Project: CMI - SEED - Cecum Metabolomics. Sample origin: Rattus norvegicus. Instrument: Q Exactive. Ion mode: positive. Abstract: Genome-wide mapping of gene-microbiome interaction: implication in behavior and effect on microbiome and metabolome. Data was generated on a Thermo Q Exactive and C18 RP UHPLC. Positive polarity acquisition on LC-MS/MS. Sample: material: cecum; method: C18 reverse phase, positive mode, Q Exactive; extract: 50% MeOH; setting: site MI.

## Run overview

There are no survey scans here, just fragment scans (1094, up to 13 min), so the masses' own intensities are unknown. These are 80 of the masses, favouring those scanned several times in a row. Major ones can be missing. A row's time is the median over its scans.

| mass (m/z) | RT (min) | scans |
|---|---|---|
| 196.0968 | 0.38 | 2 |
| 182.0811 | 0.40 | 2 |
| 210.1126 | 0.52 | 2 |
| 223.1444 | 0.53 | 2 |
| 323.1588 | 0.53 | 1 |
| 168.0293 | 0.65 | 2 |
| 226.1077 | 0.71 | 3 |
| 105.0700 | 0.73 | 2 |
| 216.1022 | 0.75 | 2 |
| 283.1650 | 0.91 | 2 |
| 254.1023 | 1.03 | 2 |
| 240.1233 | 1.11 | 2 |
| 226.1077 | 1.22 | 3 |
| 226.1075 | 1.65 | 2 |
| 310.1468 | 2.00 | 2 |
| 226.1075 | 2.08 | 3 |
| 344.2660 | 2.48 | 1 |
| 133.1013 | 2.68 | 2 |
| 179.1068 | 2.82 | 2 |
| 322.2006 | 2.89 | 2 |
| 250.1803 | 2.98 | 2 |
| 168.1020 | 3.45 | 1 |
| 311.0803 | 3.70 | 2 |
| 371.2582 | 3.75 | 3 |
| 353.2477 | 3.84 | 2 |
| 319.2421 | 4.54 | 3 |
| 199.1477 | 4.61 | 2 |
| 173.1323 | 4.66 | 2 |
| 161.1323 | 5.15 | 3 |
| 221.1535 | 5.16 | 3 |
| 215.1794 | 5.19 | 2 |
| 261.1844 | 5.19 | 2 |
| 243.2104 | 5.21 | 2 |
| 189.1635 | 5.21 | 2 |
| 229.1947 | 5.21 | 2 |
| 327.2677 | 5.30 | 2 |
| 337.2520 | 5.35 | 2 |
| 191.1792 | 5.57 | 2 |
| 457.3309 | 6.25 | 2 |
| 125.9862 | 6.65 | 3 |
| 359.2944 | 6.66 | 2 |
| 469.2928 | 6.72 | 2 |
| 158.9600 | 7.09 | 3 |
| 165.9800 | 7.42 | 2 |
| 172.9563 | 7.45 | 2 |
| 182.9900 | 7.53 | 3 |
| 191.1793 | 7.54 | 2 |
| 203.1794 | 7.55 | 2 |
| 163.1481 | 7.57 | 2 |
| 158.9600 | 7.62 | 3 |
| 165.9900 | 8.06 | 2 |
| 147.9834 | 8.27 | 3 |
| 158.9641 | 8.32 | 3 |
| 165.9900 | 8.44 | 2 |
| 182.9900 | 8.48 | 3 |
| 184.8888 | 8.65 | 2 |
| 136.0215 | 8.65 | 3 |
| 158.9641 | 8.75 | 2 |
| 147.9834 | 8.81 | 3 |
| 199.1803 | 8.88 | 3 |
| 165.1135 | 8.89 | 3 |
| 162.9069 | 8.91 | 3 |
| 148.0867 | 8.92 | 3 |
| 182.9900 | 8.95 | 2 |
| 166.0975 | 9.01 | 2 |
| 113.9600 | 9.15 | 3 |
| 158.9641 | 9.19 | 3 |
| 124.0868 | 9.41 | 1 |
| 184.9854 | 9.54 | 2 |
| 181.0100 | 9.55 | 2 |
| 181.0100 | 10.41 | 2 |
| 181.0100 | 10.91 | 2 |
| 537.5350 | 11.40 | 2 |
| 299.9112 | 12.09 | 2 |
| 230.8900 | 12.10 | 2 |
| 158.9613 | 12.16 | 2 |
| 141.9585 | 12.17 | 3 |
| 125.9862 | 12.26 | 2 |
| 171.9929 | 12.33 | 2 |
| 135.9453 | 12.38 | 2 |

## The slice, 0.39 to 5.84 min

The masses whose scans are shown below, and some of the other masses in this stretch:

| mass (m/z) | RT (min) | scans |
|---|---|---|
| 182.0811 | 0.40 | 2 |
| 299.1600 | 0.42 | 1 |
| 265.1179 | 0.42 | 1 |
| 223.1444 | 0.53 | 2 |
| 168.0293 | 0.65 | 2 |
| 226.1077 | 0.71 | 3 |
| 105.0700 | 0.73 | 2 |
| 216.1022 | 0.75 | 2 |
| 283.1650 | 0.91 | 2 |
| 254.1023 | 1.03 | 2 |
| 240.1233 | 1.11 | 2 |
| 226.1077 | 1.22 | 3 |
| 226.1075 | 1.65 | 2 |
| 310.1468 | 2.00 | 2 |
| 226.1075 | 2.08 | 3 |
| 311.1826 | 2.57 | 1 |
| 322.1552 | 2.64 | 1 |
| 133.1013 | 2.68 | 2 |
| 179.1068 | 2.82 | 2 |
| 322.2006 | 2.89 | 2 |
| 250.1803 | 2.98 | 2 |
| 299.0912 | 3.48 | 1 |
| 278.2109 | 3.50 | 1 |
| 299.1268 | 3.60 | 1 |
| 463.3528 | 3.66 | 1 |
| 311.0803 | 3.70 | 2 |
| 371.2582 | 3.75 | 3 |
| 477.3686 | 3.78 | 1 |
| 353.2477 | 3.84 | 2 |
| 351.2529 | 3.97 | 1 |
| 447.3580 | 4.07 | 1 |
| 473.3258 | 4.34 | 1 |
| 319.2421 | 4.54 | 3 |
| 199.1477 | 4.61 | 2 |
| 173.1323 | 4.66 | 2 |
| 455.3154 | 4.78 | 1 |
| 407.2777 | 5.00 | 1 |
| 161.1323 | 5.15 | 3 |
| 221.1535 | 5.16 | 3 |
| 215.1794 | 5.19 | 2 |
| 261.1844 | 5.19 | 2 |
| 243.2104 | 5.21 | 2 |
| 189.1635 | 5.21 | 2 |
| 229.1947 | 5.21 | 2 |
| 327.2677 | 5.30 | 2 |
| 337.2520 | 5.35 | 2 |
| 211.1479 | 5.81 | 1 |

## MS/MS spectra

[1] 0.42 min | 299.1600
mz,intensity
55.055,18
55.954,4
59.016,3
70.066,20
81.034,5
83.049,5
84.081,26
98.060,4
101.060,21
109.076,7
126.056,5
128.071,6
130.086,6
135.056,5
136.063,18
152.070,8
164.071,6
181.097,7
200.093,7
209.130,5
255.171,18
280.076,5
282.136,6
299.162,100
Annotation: Tentative composition C14H23N2O5+. Estimated probability 0.84.
Annotated peaks:
  299.162: C14H23N2O5+ (precursor)
  255.171: C13H23N2O3+ (loss of CO2)
  200.093: C9H14NO4+ (loss of C5H9NO)
  181.097: C9H13N2O2+ (loss of C5H10O3)
  164.071: C9H10NO2+ (loss of C5H13NO3)
  152.070: C8H10NO2+ (loss of C6H13NO3)
  136.063: C7H8N2O+•
  135.056: C7H7N2O+ (loss of C7H16O4)
  130.086: C6H12NO2+ (loss of C8H11NO3)
  128.071: C6H10NO2+ (loss of C8H13NO3)
  126.056: C6H8NO2+ (loss of C8H15NO3)
  109.076: C6H9N2+ (loss of C8H14O5)
  101.060: C5H9O2+ (loss of C9H14N2O3)
  98.060: C5H8NO+
  84.081: C5H10N+
  83.049: C5H7O+
  81.034: C5H5O+
  70.066: C4H8N+
  55.055: C4H7+

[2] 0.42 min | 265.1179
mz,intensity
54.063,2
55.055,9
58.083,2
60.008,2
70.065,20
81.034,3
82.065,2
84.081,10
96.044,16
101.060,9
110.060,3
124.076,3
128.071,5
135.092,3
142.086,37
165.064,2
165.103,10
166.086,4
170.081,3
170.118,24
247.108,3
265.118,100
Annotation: The ion is C13H17N2O4+. Estimated probability 0.99.
Annotated peaks:
  265.118: C13H17N2O4+ (precursor)
  247.108: C13H15N2O3+ (loss of H2O)
  170.081: C8H12NO3+ (loss of C5H5NO)
  166.086: C9H12NO2+ (loss of C4H5NO2)
  165.103: C9H13N2O+ (loss of C4H4O3)
  142.086: C7H12NO2+ (loss of C6H5NO2)
  135.092: C8H11N2+ (loss of C5H6O4)
  128.071: C6H10NO2+ (loss of C7H7NO2)
  124.076: C7H10NO+ (loss of C6H7NO3)
  110.060: C6H8NO+ (loss of C7H9NO3)
  101.060: C5H9O2+ (loss of C8H8N2O2)
  96.044: C5H6NO+ (loss of C8H11NO3)
  84.081: C5H10N+ (loss of C8H7NO4)
  82.065: C5H8N+ (loss of C8H9NO4)
  81.034: C5H5O+ (loss of C8H12N2O3)
  70.065: C4H8N+ (loss of C9H9NO4)
  60.008: CH2NO2+
  55.055: C4H7+

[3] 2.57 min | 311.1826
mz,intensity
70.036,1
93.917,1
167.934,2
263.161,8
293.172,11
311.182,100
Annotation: The ion is C15H28NaO5+. Estimated probability 0.91.
Annotated peaks:
  311.182: C15H28NaO5+ (precursor)
  293.172: C15H26NaO4+ (loss of H2O)
  263.161: C14H24NaO3+ (loss of CH4O2)

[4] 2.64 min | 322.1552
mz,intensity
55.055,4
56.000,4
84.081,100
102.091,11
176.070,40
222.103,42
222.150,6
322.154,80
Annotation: Formula only (level 4): C19H19N3O2, [M+H]+.
Annotated peaks:
  322.154: C19H20N3O2+ (precursor)
  222.103: C14H12N3+ (loss of C5H8O2)
  176.070: C10H10NO2+ (loss of C9H10N2)
  102.091: C5H12NO+
  84.081: C5H10N+
  55.055: C4H7+

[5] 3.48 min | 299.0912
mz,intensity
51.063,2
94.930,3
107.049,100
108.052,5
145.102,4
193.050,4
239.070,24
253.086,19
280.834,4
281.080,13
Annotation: The ion is C17H15O5+. Estimated probability 1.00.
Annotated peaks:
  281.080: C17H13O4+ (loss of H2O)
  253.086: C16H13O3+ (loss of CH2O2)
  239.070: C15H11O3+ (loss of C2H4O2)
  193.050: C10H9O4+ (loss of C7H6O)
  107.049: C7H7O+ (loss of C10H8O4)

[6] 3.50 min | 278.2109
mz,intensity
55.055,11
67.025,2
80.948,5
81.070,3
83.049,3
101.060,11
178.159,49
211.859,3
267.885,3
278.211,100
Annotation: The ion is C17H28NO2+. Estimated probability 1.00.
Annotated peaks:
  278.211: C17H28NO2+ (precursor)
  178.159: C12H20N+ (loss of C5H8O2)
  101.060: C5H9O2+ (loss of C12H19N)
  83.049: C5H7O+ (loss of C12H21NO)
  81.070: C6H9+ (loss of C11H19NO2)
  55.055: C4H7+

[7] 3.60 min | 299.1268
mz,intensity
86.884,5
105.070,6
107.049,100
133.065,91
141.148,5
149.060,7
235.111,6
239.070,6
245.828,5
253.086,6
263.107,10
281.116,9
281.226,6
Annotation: Level 2: Enterolactone | C18H18O4 | [M+H]+ | O=C1OCC(Cc2cccc(O)c2)C1Cc1cccc(O)c1. Compound class: Lignans, neolignans and related compounds / Furanoid lignans.
Annotated peaks:
  263.107: C18H15O2+ (loss of 2 H2O)
  235.111: C17H15O+ (loss of CH2O2 + H2O)
  149.060: C9H9O2+ (loss of C9H10O2)
  133.065: C9H9O+ (loss of C9H10O3)
  107.049: C7H7O+ (loss of C11H12O3)
  105.070: C8H9+ (loss of C10H10O4)

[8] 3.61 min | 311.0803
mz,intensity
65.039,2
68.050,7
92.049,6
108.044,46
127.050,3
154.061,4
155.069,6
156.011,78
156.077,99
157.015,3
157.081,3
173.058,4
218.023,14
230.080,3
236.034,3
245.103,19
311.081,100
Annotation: Putatively Sulfadimethoxine (C12H14N4O4S, [M+H]+): O=S(=O)(Nc1cc(OC)nc(OC)n1)c1ccc(N)cc1 Alternative with the same formula: Sulfadoxine (COc1ncnc(NS(=O)(=O)c2ccc(N)cc2)c1OC).
Annotated peaks:
  311.081: C12H15N4O4S+ (precursor)
  245.103: C12H13N4O2+ (loss of H2O2S)
  218.023: C6H8N3O4S+ (loss of C6H7N)
  156.077: C6H10N3O2+ (loss of C6H5NO2S)
  156.011: C6H6NO2S+ (loss of C6H9N3O2)
  154.061: C6H8N3O2+ (loss of C6H7NO2S)
  127.050: C5H7N2O2+ (loss of C7H8N2O2S)
  108.044: C6H6NO+
  92.049: C6H6N+
  65.039: C5H5+

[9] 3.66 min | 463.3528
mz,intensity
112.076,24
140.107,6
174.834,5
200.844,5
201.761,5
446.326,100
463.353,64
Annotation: The ion is C27H47N2O4+. Estimated probability 0.97. Likely class: Steroids and steroid derivatives.
Annotated peaks:
  463.353: C27H47N2O4+ (precursor)
  446.326: C27H44NO4+ (loss of NH3)
  140.107: C8H14NO+
  112.076: C6H10NO+

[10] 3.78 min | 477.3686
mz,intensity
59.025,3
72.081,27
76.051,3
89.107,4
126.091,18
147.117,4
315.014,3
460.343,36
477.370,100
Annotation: The ion is C28H49N2O4+. Estimated probability 0.99.
Annotated peaks:
  477.370: C28H49N2O4+ (precursor)
  460.343: C28H46NO4+ (loss of NH3)
  147.117: C11H15+
  126.091: C7H12NO+
  89.107: C4H13N2+
  72.081: C4H10N+

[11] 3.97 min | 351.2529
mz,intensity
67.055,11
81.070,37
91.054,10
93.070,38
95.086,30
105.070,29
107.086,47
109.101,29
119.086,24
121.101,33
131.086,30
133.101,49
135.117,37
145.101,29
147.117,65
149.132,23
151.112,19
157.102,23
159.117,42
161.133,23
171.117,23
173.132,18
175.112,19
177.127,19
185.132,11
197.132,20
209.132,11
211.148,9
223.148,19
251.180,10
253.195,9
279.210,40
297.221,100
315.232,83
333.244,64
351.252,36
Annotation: Level 3: related to the [M+H]+ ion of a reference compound, CC(CCC(=O)O)C1CCC2C3C(=O)C(O)C4CC(O)CCC4(C)C3CCC12C, with -C3H4O (-56.0262 Da). Likely C21H34O4, observed as [M+H]+. Treat the relationship as a lead only.
Annotated peaks:
  351.252: C21H35O4+ (precursor)
  333.244: C21H33O3+ (loss of H2O)
  315.232: C21H31O2+ (loss of 2 H2O)
  297.221: C21H29O+ (loss of 3 H2O)
  279.210: C21H27+
  185.132: C14H17+
  177.127: C12H17O+ (loss of C9H18O3)
  175.112: C12H15O+ (loss of C9H20O3)
  173.132: C13H17+ (loss of C8H18O4)
  171.117: C13H15+
  161.133: C12H17+ (loss of C9H18O4)
  159.117: C12H15+ (loss of C9H20O4)
  157.102: C12H13+
  149.132: C11H17+
  147.117: C11H15+
  145.101: C11H13+
  135.117: C10H15+
  133.101: C10H13+
  131.086: C10H11+
  121.101: C9H13+
  119.086: C9H11+
  109.101: C8H13+
  107.086: C8H11+
  105.070: C8H9+
  95.086: C7H11+
  93.070: C7H9+
  81.070: C6H9+
  67.055: C5H7+

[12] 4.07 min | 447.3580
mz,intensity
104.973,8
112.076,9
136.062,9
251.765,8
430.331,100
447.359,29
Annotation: The ion is C27H47N2O3+. Estimated probability 0.99.
Structure candidates for C27H46N2O3 [M+H]+, most likely first:
  CC(=CCC(=O)NCCCN)C1CCC2C3C(O)CC4CC(O)CCC4(C)C3CCC12C (in silico) 0.12
  other 0.88
Annotated peaks:
  447.359: C27H47N2O3+ (precursor)
  430.331: C27H44NO3+ (loss of NH3)
  112.076: C6H10NO+

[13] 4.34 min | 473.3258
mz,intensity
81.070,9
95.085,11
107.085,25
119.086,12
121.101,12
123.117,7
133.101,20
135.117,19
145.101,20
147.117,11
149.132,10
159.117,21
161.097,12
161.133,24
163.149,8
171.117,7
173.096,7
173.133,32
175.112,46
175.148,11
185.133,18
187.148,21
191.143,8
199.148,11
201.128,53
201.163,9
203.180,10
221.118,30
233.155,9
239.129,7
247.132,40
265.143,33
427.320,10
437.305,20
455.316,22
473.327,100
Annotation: The ion is C29H45O5+. Estimated probability 1.00. Likely class: Prenol lipids.
Annotated peaks:
  473.327: C29H45O5+ (precursor)
  455.316: C29H43O4+ (loss of H2O)
  437.305: C29H41O3+ (loss of 2 H2O)
  427.320: C28H43O3+ (loss of CH2O2)
  265.143: C15H21O4+
  247.132: C15H19O3+
  239.129: C13H19O4+
  221.118: C13H17O3+
  203.180: C15H23+
  201.163: C15H21+
  201.128: C14H17O+
  199.148: C15H19+
  191.143: C13H19O+
  187.148: C14H19+
  185.133: C14H17+
  175.148: C13H19+
  175.112: C12H15O+
  173.133: C13H17+
  173.096: C12H13O+
  171.117: C13H15+
  163.149: C12H19+
  161.133: C12H17+
  161.097: C11H13O+
  159.117: C12H15+
  149.132: C11H17+
  147.117: C11H15+
  145.101: C11H13+
  135.117: C10H15+
  133.101: C10H13+
  123.117: C9H15+
  121.101: C9H13+
  119.086: C9H11+
  107.085: C8H11+
  95.085: C7H11+
  81.070: C6H9+

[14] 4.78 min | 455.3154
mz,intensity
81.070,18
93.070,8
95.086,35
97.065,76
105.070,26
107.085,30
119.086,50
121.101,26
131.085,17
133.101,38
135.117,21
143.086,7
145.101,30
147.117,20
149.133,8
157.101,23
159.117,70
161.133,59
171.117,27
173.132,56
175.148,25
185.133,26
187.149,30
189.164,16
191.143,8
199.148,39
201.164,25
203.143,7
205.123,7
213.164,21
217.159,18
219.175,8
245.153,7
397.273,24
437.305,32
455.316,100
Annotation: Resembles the [M+H]+ spectrum of Machaerogenin (CC1(CO)CC2C3=CCC4C5(C)CCC(O)C(C)(C)C5CCC4(C)C3(C)CCC23CC1OC3=O, m/z 471.3469); the precursor differs by -CH4. That gives C29H42O4 ([M+H]+). Treat the relationship as a lead only.
Annotated peaks:
  455.316: C29H43O4+ (precursor)
  245.153: C16H21O2+
  217.159: C15H21O+
  201.164: C15H21+
  199.148: C15H19+
  189.164: C14H21+
  187.149: C14H19+
  185.133: C14H17+
  175.148: C13H19+
  173.132: C13H17+
  171.117: C13H15+
  161.133: C12H17+
  159.117: C12H15+
  157.101: C12H13+
  149.133: C11H17+
  147.117: C11H15+
  145.101: C11H13+
  143.086: C11H11+
  135.117: C10H15+
  133.101: C10H13+
  131.085: C10H11+
  121.101: C9H13+
  119.086: C9H11+
  107.085: C8H11+
  105.070: C8H9+
  95.086: C7H11+
  93.070: C7H9+

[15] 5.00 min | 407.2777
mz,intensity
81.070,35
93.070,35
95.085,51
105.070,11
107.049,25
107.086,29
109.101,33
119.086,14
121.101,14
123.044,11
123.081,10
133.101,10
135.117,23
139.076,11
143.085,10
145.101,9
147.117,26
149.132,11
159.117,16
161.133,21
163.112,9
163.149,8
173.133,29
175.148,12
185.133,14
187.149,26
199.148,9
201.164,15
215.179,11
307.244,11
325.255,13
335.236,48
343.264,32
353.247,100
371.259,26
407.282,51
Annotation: Level 3: C24H38O5 | [M+H]+ | CC(CCC(=O)O)C1CCC2C3C(=O)C(O)C4CC(O)CCC4(C)C3CCC12C or isomer.
Annotated peaks:
  407.282: C24H39O5+ (precursor)
  371.259: C24H35O3+ (loss of 2 H2O)
  353.247: C24H33O2+ (loss of 3 H2O)
  343.264: C23H35O2+ (loss of CH2O2 + H2O)
  335.236: C24H31O+
  199.148: C15H19+
  185.133: C14H17+
  173.133: C13H17+
  163.112: C11H15O+
  161.133: C12H17+
  159.117: C12H15+
  149.132: C11H17+
  147.117: C11H15+
  145.101: C11H13+
  143.085: C11H11+
  135.117: C10H15+
  133.101: C10H13+
  123.081: C8H11O+
  121.101: C9H13+
  119.086: C9H11+
  109.101: C8H13+
  107.086: C8H11+
  105.070: C8H9+
  95.085: C7H11+
  93.070: C7H9+
  81.070: C6H9+

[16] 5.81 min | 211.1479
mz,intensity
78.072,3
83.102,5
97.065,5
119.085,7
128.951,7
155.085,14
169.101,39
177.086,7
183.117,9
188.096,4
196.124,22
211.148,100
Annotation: The ion is C16H19+. Estimated probability 1.00.
Annotated peaks:
  211.148: C16H19+ (precursor)
  196.124: C15H16+•
  183.117: C14H15+ (loss of C2H4)
  169.101: C13H13+ (loss of C3H6)
  155.085: C12H11+ (loss of C4H8)
  119.085: C9H11+ (loss of C7H8)

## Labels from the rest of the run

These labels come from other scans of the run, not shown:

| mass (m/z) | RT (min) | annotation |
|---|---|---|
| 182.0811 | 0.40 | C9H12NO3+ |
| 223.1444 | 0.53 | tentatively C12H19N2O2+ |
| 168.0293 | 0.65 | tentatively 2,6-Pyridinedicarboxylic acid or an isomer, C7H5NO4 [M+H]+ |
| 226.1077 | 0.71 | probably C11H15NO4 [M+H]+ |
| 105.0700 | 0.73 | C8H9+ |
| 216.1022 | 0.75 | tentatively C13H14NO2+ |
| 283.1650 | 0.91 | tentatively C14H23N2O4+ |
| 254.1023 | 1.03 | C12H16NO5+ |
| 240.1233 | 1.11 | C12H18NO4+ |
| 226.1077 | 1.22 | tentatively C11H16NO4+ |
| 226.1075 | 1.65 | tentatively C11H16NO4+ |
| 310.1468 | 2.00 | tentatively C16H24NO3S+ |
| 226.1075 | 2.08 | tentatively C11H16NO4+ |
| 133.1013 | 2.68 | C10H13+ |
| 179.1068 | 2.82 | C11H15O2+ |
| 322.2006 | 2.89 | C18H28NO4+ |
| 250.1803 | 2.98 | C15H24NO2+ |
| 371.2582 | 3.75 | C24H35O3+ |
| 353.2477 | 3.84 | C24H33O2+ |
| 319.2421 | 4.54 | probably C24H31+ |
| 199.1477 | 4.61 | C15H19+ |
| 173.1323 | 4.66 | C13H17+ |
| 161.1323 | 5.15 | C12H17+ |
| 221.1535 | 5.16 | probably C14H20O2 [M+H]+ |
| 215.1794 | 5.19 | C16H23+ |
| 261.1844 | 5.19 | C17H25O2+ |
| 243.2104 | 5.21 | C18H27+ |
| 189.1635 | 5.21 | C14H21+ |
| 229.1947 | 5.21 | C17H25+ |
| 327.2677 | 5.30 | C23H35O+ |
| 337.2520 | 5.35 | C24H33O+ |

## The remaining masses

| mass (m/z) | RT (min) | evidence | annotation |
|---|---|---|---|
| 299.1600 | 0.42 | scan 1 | tentatively C14H23N2O5+ |
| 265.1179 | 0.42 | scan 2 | C13H17N2O4+ |
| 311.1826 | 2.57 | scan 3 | C15H28NaO5+ |
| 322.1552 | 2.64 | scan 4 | probably C19H19N3O2 [M+H]+ |
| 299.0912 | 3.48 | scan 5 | C17H15O5+ |
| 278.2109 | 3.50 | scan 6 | C17H28NO2+ |
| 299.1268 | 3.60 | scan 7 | putatively Enterolactone, C18H18O4 [M+H]+ |
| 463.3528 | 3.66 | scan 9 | C27H47N2O4+ |
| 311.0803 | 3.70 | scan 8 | putatively Sulfadimethoxine or an isomer, C12H14N4O4S [M+H]+, often an added standard |
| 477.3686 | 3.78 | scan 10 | C28H49N2O4+ |
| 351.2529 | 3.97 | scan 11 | probably C21H34O4 [M+H]+ |
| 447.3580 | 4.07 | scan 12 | C27H47N2O3+ |
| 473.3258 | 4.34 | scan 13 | C29H45O5+ |
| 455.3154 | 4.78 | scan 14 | probably C29H42O4 [M+H]+ |
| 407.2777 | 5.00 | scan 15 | tentatively CC(CCC(=O)O)C1CCC2C3C(=O)C(O)C4CC(O)CCC4(C)C3CCC12C or an isomer, C24H38O5 [M+H]+ |
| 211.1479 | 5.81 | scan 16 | C16H19+ |